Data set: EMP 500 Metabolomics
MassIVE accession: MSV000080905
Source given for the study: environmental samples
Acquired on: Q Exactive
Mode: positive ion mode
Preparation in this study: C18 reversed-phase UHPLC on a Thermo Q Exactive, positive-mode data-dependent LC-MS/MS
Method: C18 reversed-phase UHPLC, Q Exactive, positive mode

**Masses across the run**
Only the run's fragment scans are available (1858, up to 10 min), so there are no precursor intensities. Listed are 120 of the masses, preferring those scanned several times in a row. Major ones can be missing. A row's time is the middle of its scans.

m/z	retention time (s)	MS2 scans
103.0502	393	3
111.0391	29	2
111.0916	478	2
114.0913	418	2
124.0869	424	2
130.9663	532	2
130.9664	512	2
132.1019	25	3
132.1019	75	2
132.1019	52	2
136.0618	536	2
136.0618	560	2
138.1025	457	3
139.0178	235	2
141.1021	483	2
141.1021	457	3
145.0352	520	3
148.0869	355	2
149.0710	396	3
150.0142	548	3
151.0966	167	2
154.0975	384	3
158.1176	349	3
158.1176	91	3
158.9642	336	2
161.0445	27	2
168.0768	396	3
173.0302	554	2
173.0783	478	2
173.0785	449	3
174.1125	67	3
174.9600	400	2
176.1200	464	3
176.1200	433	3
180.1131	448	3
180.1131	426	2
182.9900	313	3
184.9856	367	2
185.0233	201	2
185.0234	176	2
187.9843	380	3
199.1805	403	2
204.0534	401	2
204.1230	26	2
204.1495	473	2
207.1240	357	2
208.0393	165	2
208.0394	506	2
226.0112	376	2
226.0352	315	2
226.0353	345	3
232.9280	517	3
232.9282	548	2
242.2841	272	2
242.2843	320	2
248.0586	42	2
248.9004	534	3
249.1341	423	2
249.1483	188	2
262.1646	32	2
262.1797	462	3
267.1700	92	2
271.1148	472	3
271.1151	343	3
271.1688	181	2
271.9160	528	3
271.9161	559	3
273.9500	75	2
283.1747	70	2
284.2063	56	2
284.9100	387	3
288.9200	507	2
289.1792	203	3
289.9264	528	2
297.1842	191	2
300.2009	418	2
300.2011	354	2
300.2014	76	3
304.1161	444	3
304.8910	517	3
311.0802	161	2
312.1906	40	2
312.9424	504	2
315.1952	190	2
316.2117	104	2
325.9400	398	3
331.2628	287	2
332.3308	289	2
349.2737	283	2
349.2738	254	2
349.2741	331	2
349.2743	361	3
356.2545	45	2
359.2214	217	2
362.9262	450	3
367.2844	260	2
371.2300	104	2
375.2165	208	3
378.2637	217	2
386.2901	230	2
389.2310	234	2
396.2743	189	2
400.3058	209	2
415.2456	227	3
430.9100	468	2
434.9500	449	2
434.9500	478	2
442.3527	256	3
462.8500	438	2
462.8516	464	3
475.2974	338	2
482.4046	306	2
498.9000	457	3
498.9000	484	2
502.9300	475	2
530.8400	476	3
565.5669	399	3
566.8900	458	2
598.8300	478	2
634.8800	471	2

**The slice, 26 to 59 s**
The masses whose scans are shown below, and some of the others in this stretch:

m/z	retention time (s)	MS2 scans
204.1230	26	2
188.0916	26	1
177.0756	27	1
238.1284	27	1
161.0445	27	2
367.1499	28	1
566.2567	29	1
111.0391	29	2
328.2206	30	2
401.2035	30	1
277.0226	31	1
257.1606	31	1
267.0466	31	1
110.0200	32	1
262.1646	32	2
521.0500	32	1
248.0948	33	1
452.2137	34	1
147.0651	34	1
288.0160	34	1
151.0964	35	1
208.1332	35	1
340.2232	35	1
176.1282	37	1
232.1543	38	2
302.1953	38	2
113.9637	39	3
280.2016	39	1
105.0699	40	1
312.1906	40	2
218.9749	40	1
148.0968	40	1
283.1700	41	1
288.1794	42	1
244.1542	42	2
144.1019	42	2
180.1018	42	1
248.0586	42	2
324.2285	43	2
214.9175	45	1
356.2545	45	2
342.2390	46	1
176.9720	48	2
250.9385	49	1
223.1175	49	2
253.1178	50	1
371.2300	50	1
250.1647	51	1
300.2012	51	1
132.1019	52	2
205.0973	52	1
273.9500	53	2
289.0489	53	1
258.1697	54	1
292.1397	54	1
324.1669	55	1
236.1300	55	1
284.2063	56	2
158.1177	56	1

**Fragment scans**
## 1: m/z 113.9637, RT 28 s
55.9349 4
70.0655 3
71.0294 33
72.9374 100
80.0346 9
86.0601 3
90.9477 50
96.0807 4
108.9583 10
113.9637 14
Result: Probably not a sample metabolite as such: iron adduct ion, FeC2H4NO+.

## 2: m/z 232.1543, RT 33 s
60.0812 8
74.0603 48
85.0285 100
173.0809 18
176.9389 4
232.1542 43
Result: CAR 4:0, C11H21NO4, [M+H]+; acylcarnitine by its class-specific fragments.
Assigned peaks:
  232.1542: C11H22NO4+ (precursor)
  173.0809: C8H13O4+
  85.0285: C4H5O2+
  74.0603: C3H8NO+
  60.0812: C3H10N+

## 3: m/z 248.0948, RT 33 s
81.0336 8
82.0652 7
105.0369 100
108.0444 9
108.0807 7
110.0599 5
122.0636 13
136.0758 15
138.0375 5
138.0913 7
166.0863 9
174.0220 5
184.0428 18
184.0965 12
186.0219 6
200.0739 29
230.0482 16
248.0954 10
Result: Tentative composition C10H18NO4S+.
Assigned peaks:
  248.0954: C10H18NO4S+ (precursor)
  200.0739: C9H14NO2S+
  186.0219: C7H8NO3S+
  184.0965: C9H14NO3+
  184.0428: C8H10NO2S+
  174.0220: C6H8NO3S+
  166.0863: C9H12NO2+
  138.0913: C8H12NO+
  138.0375: C7H8NS+
  136.0758: C8H10NO+
  122.0636: C4H12NOS+
  110.0599: C6H8NO+
  108.0807: C7H10N+
  108.0444: C6H6NO+
  105.0369: C4H9OS+
  82.0652: C5H8N+
  81.0336: C5H5O+

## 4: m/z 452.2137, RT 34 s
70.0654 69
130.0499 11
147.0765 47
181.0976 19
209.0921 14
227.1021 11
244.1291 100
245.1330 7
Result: Composition C20H30N5O7+; not identified further. Class: Polypeptides.
Assigned peaks:
  244.1291: C10H18N3O4+
  227.1021: C10H15N2O4+
  209.0921: C10H13N2O3+
  181.0976: C9H13N2O2+
  147.0765: C5H11N2O3+
  130.0499: C5H8NO3+
  70.0654: C4H8N+

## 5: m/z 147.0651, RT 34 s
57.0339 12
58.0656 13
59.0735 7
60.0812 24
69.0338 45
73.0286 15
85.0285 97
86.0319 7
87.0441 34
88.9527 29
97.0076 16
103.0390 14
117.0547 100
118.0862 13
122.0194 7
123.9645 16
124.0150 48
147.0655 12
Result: Composition C6H11O4+; not identified further.
Assigned peaks:
  147.0655: C6H11O4+ (precursor)
  117.0547: C5H9O3+
  103.0390: C4H7O3+
  87.0441: C4H7O2+
  85.0285: C4H5O2+
  73.0286: C3H5O2+
  69.0338: C4H5O+
  57.0339: C3H5O+

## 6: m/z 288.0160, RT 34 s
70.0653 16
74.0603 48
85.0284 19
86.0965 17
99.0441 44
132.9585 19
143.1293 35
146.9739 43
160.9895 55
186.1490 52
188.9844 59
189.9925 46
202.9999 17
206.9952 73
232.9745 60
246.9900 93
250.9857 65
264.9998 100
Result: Low-mass fragments fit 99.0441 C5H7O2+, 86.0965 C5H12N+, 85.0284 C4H5O2+, 74.0603 C3H8NO+, 70.0653 C4H8N+. Commonly read as 86.0965 (leucine or isoleucine immonium), 70.0653 (proline immonium), though other structures fit. No confident formula. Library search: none.

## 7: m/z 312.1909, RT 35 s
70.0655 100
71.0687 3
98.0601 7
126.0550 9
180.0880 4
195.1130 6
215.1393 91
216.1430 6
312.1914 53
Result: Likely formula C15H25N3O4 ([M+H]+, ion C15H26N3O4+). Class: Polypeptides.
Assigned peaks:
  312.1914: C15H26N3O4+ (precursor)
  215.1393: C10H19N2O3+
  195.1130: C10H15N2O2+
  126.0550: C6H8NO2+
  98.0601: C5H8NO+
  70.0655: C4H8N+
Possible structures for C15H25N3O4 [M+H]+ (probability):
  Pro-Pro-Val, CC(C)C(NC(=O)C1CCCN1C(=O)C1CCCN1)C(=O)O (0.39)
  Val-pro-pro, CC(C)C(N)C(=O)N1CCCC1C(=O)N1CCCC1C(=O)O (0.11)
  Pro-Val-Pro, CC(C)C(NC(=O)C1CCCN1)C(=O)N1CCCC1C(=O)O (0.07)
  none of these (0.43)

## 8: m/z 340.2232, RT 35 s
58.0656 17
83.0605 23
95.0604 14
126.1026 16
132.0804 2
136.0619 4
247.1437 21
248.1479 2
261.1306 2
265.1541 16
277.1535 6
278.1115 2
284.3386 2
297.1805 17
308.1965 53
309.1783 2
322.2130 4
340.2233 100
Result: Tentative composition C17H30N3O4+.
Assigned peaks:
  340.2233: C17H30N3O4+ (precursor)
  322.2130: C17H28N3O3+
  308.1965: C16H26N3O3+
  297.1805: C15H25N2O4+
  277.1535: C15H21N2O3+
  265.1541: C14H21N2O3+
  247.1437: C14H19N2O2+
  126.1026: C6H12N3+
  95.0604: C5H7N2+
  83.0605: C4H7N2+
  58.0656: C3H8N+
Possible structures for C17H29N3O4 [M+H]+ (probability):
  COCCNC(=O)C1CCCC(NC(=O)C2CC2)CN(C)C(=O)C1 (0.24)
  none of these (0.76)

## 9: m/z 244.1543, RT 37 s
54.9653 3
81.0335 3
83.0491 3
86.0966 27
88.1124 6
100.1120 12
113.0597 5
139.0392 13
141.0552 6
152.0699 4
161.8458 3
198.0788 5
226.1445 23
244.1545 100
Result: Tentative composition C12H22NO4+.
Assigned peaks:
  244.1545: C12H22NO4+ (precursor)
  226.1445: C12H20NO3+
  141.0552: C7H9O3+
  113.0597: C6H9O2+
  100.1120: C6H14N+
  88.1124: C5H14N+
  86.0966: C5H12N+
  83.0491: C5H7O+
  81.0335: C5H5O+

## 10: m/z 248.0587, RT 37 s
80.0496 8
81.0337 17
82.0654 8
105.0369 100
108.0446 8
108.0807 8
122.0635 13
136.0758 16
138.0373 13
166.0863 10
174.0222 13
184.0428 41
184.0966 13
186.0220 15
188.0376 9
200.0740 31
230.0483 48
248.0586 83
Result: Tentative composition C9H14NO5S+.
Assigned peaks:
  248.0586: C9H14NO5S+ (precursor)
  230.0483: C9H12NO4S+
  188.0376: C7H10NO3S+
  186.0220: C7H8NO3S+
  184.0966: C9H14NO3+
  184.0428: C8H10NO2S+
  174.0222: C6H8NO3S+
  166.0863: C9H12NO2+
  138.0373: C7H8NS+
  136.0758: C8H10NO+
  108.0807: C7H10N+
  108.0446: C6H6NO+
  105.0369: C4H9OS+
  82.0654: C5H8N+
  81.0337: C5H5O+
  80.0496: C5H6N+

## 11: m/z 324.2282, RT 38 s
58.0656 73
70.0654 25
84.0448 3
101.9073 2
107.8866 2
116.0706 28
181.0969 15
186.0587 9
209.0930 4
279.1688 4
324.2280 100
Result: Formula only (level 4): ion C17H30N3O3+; adduct uncertain.
Assigned peaks:
  324.2280: C17H30N3O3+ (precursor)
  209.0930: C10H13N2O3+
  181.0969: C9H13N2O2+
  116.0706: C5H10NO2+
  70.0654: C4H8N+
  58.0656: C3H8N+

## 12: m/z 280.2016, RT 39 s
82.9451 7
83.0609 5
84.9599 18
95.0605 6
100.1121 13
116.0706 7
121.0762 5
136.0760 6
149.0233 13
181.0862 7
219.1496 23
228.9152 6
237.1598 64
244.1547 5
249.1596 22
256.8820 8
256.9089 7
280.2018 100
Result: Mass differences fit CH5N to 249.1596. Low-mass fragments fit 136.0760 C8H10NO+, 121.0762 C7H9N2+, 116.0706 C5H10NO2+, 100.1121 C6H14N+, 95.0605 C5H7N2+, 83.0609 C4H7N2+. Ranked ion formulas (unconfirmed): C15H26N3O2+ 0.09. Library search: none.

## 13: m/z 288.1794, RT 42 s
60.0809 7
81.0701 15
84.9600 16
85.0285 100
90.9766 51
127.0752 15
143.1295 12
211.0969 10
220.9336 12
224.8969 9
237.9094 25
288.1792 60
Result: [M+H]+ of CAR 7:1;O, C14H25NO5 (rule-based lipid annotation).
Assigned peaks:
  288.1792: C14H26NO5+ (precursor)
  211.0969: C11H15O4+
  127.0752: C7H11O2+
  85.0285: C4H5O2+
  81.0701: C6H9+
  60.0809: C3H10N+

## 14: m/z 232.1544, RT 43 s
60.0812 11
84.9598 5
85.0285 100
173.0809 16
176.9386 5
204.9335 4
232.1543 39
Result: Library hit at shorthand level: CAR 4:0 | C11H22NO4 | [M]+. Compound class: acylcarnitine.
Assigned peaks:
  232.1543: C11H22NO4+ (precursor)
  173.0809: C8H13O4+
  85.0285: C4H5O2+
  60.0812: C3H10N+

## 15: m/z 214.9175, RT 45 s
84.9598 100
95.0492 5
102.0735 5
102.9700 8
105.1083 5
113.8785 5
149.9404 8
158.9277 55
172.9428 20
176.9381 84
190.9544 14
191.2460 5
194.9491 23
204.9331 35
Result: Likely inorganic or metal-containing ion.

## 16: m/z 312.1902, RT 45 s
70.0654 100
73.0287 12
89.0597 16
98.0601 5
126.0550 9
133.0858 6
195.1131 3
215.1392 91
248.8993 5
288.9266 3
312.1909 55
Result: Likely formula C15H25N3O4 ([M+H]+, ion C15H26N3O4+). Class: Polypeptides.
Assigned peaks:
  312.1909: C15H26N3O4+ (precursor)
  215.1392: C10H19N2O3+
  126.0550: C6H8NO2+
  98.0601: C5H8NO+
  73.0287: C3H5O2+
  70.0654: C4H8N+
Possible structures for C15H25N3O4 [M+H]+ (probability):
  Pro-Pro-Val, CC(C)C(NC(=O)C1CCCN1C(=O)C1CCCN1)C(=O)O (0.39)
  Val-pro-pro, CC(C)C(N)C(=O)N1CCCC1C(=O)N1CCCC1C(=O)O (0.11)
  Pro-Val-Pro, CC(C)C(NC(=O)C1CCCN1)C(=O)N1CCCC1C(=O)O (0.07)
  none of these (0.43)

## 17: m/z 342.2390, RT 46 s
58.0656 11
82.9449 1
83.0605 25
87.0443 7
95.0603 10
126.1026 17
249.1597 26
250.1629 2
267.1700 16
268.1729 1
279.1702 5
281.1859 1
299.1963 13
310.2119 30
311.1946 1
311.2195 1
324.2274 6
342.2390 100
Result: Tentative composition C17H32N3O4+.
Assigned peaks:
  342.2390: C17H32N3O4+ (precursor)
  324.2274: C17H30N3O3+
  310.2119: C16H28N3O3+
  299.1963: C15H27N2O4+
  279.1702: C15H23N2O3+
  267.1700: C14H23N2O3+
  249.1597: C14H21N2O2+
  126.1026: C6H12N3+
  95.0603: C5H7N2+
  87.0443: C4H7O2+
  83.0605: C4H7N2+
  58.0656: C3H8N+

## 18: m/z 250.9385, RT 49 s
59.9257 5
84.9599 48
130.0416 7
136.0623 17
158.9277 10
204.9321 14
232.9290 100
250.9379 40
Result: Likely inorganic or metal-containing ion.

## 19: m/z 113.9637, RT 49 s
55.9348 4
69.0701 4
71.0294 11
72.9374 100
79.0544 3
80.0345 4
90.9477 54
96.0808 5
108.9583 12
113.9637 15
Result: Probably not a sample metabolite as such: iron adduct ion, FeC2H4NO+.

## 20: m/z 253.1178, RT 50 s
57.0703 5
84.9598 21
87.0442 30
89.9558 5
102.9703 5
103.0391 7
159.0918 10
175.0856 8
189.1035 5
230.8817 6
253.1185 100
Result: Likely formula C12H16N2O4 ([M+H]+, ion C12H17N2O4+).
Assigned peaks:
  253.1185: C12H17N2O4+ (precursor)
  159.0918: C10H11N2+
  103.0391: C4H7O3+
  87.0442: C4H7O2+
  57.0703: C4H9+

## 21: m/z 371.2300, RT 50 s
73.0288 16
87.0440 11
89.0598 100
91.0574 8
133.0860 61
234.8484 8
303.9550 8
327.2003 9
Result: [M+H]+ of C16H34O9; probably Octaethylene glycol, OCCOCCOCCOCCOCCOCCOCCOCCO or a near isomer.
Assigned peaks:
  327.2003: C14H31O8+
  133.0860: C6H13O3+
  89.0598: C4H9O2+
  87.0440: C4H7O2+
  73.0288: C3H5O2+
Possible structures for C16H34O9 [M+H]+ (probability):
  Octaethylene glycol, OCCOCCOCCOCCOCCOCCOCCOCCO (0.45)
  none of these (0.55)

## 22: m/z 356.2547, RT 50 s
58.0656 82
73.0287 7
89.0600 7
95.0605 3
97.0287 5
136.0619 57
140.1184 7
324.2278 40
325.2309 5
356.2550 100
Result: Mass differences fit CH4O to 324.2278. Low-mass fragments fit 97.0287 C5H5O2+, 89.0600 C4H9O2+, 73.0287 C3H5O2+, 58.0656 C3H8N+. No confident formula. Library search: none.

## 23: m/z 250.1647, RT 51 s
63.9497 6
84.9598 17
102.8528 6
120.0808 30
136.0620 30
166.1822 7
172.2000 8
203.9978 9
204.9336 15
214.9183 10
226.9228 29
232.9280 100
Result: Tentative composition C11H24NO5+. A better scan would help confirm this. Some main peaks are unassigned, so the spectrum may be mixed.

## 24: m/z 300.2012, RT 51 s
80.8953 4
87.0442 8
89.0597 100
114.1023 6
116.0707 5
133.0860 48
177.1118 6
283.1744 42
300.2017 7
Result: [M+NH4]+ of C12H26O7: Hexaethylene glycol, OCCOCCOCCOCCOCCOCCO. Class: Organooxygen compounds.
Assigned peaks:
  300.2017: C12H30NO7+ (precursor)
  283.1744: C12H27O7+
  133.0860: C6H13O3+ (*CCOCCOCCO)
  89.0597: C4H9O2+ (*CCOCCO)
  87.0442: C4H7O2+
Possible structures for C12H26O7 [M+NH4]+ (probability):
  Hexaethylene glycol, OCCOCCOCCOCCOCCOCCO (0.93)
  none of these (0.07)

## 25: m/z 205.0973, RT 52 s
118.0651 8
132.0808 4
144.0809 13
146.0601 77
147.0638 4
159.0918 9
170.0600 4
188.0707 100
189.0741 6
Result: Neutral formula C11H12N2O2 ([M+H]+); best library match Tryptophan, SMILES O=C(O)C(N)Cc1c[nH]c2ccccc12. The spectrum does not separate it from O=C(O)CNCc1c[nH]c2ccccc12. (Indoles and derivatives).
Assigned peaks:
  188.0707: C11H10NO2+
  170.0600: C11H8NO+
  159.0918: C10H11N2+
  146.0601: C9H8NO+
  144.0809: C10H10N+
  132.0808: C9H10N+
  118.0651: C8H8N+

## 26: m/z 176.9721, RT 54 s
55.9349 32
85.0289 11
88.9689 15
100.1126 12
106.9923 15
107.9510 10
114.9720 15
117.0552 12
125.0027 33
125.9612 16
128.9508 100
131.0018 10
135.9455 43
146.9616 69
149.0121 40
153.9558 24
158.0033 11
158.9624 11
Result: Likely inorganic or metal-containing ion.

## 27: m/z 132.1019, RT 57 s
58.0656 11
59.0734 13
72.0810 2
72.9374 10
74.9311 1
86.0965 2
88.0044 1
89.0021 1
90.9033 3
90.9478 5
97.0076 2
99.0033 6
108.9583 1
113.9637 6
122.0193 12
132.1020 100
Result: Composition C6H14NO2+; not identified further.

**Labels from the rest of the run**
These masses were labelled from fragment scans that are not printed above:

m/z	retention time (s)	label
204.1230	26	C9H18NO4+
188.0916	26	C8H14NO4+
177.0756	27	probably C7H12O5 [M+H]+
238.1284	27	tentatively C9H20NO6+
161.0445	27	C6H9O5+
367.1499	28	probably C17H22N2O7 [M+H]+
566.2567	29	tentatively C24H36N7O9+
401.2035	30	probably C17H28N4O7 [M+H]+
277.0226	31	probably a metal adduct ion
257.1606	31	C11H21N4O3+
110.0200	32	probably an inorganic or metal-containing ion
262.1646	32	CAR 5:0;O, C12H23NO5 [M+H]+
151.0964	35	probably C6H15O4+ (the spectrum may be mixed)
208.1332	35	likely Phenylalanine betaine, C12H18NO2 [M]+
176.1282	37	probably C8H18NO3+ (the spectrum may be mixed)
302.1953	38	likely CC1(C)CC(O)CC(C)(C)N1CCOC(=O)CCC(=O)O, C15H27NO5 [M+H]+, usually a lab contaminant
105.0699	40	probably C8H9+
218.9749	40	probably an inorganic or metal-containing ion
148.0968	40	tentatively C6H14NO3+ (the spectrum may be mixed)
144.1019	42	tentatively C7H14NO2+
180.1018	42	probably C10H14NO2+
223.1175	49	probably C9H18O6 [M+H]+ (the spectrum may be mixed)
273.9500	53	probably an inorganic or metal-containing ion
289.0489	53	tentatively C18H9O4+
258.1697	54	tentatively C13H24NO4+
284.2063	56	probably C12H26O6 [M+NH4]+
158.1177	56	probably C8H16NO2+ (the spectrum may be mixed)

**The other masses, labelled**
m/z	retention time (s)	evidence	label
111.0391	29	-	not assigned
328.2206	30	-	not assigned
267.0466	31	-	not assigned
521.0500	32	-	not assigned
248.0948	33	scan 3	tentatively C10H18NO4S+
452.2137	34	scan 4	C20H30N5O7+
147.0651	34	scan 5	C6H11O4+
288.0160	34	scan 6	not assigned
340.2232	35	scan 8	tentatively C17H30N3O4+
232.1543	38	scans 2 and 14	CAR 4:0, C11H21NO4 [M+H]+
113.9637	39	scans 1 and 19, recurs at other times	probably an iron adduct ion (perhaps background, or a peak's tail)
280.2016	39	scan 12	not assigned
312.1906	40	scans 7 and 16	probably C15H25N3O4 [M+H]+
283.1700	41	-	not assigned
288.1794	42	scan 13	CAR 7:1;O, C14H25NO5 [M+H]+
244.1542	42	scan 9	tentatively C12H22NO4+
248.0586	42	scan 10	tentatively C9H14NO5S+
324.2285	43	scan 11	C17H30N3O3+
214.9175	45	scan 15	probably an inorganic or metal-containing ion
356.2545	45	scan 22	not assigned
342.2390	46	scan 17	tentatively C17H32N3O4+
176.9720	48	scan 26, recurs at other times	probably an inorganic or metal-containing ion (perhaps background, or a peak's tail)
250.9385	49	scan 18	probably an inorganic or metal-containing ion
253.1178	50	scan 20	probably C12H16N2O4 [M+H]+
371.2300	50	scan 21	likely Octaethylene glycol or an isomer, C16H34O9 [M+H]+, usually a lab contaminant
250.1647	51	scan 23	tentatively C11H24NO5+ (the spectrum may be mixed)
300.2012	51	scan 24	Hexaethylene glycol, C12H26O7 [M+NH4]+, usually a lab contaminant
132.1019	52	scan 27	probably C6H14NO2+
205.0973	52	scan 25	putatively Tryptophan or an isomer, C11H12N2O2 [M+H]+
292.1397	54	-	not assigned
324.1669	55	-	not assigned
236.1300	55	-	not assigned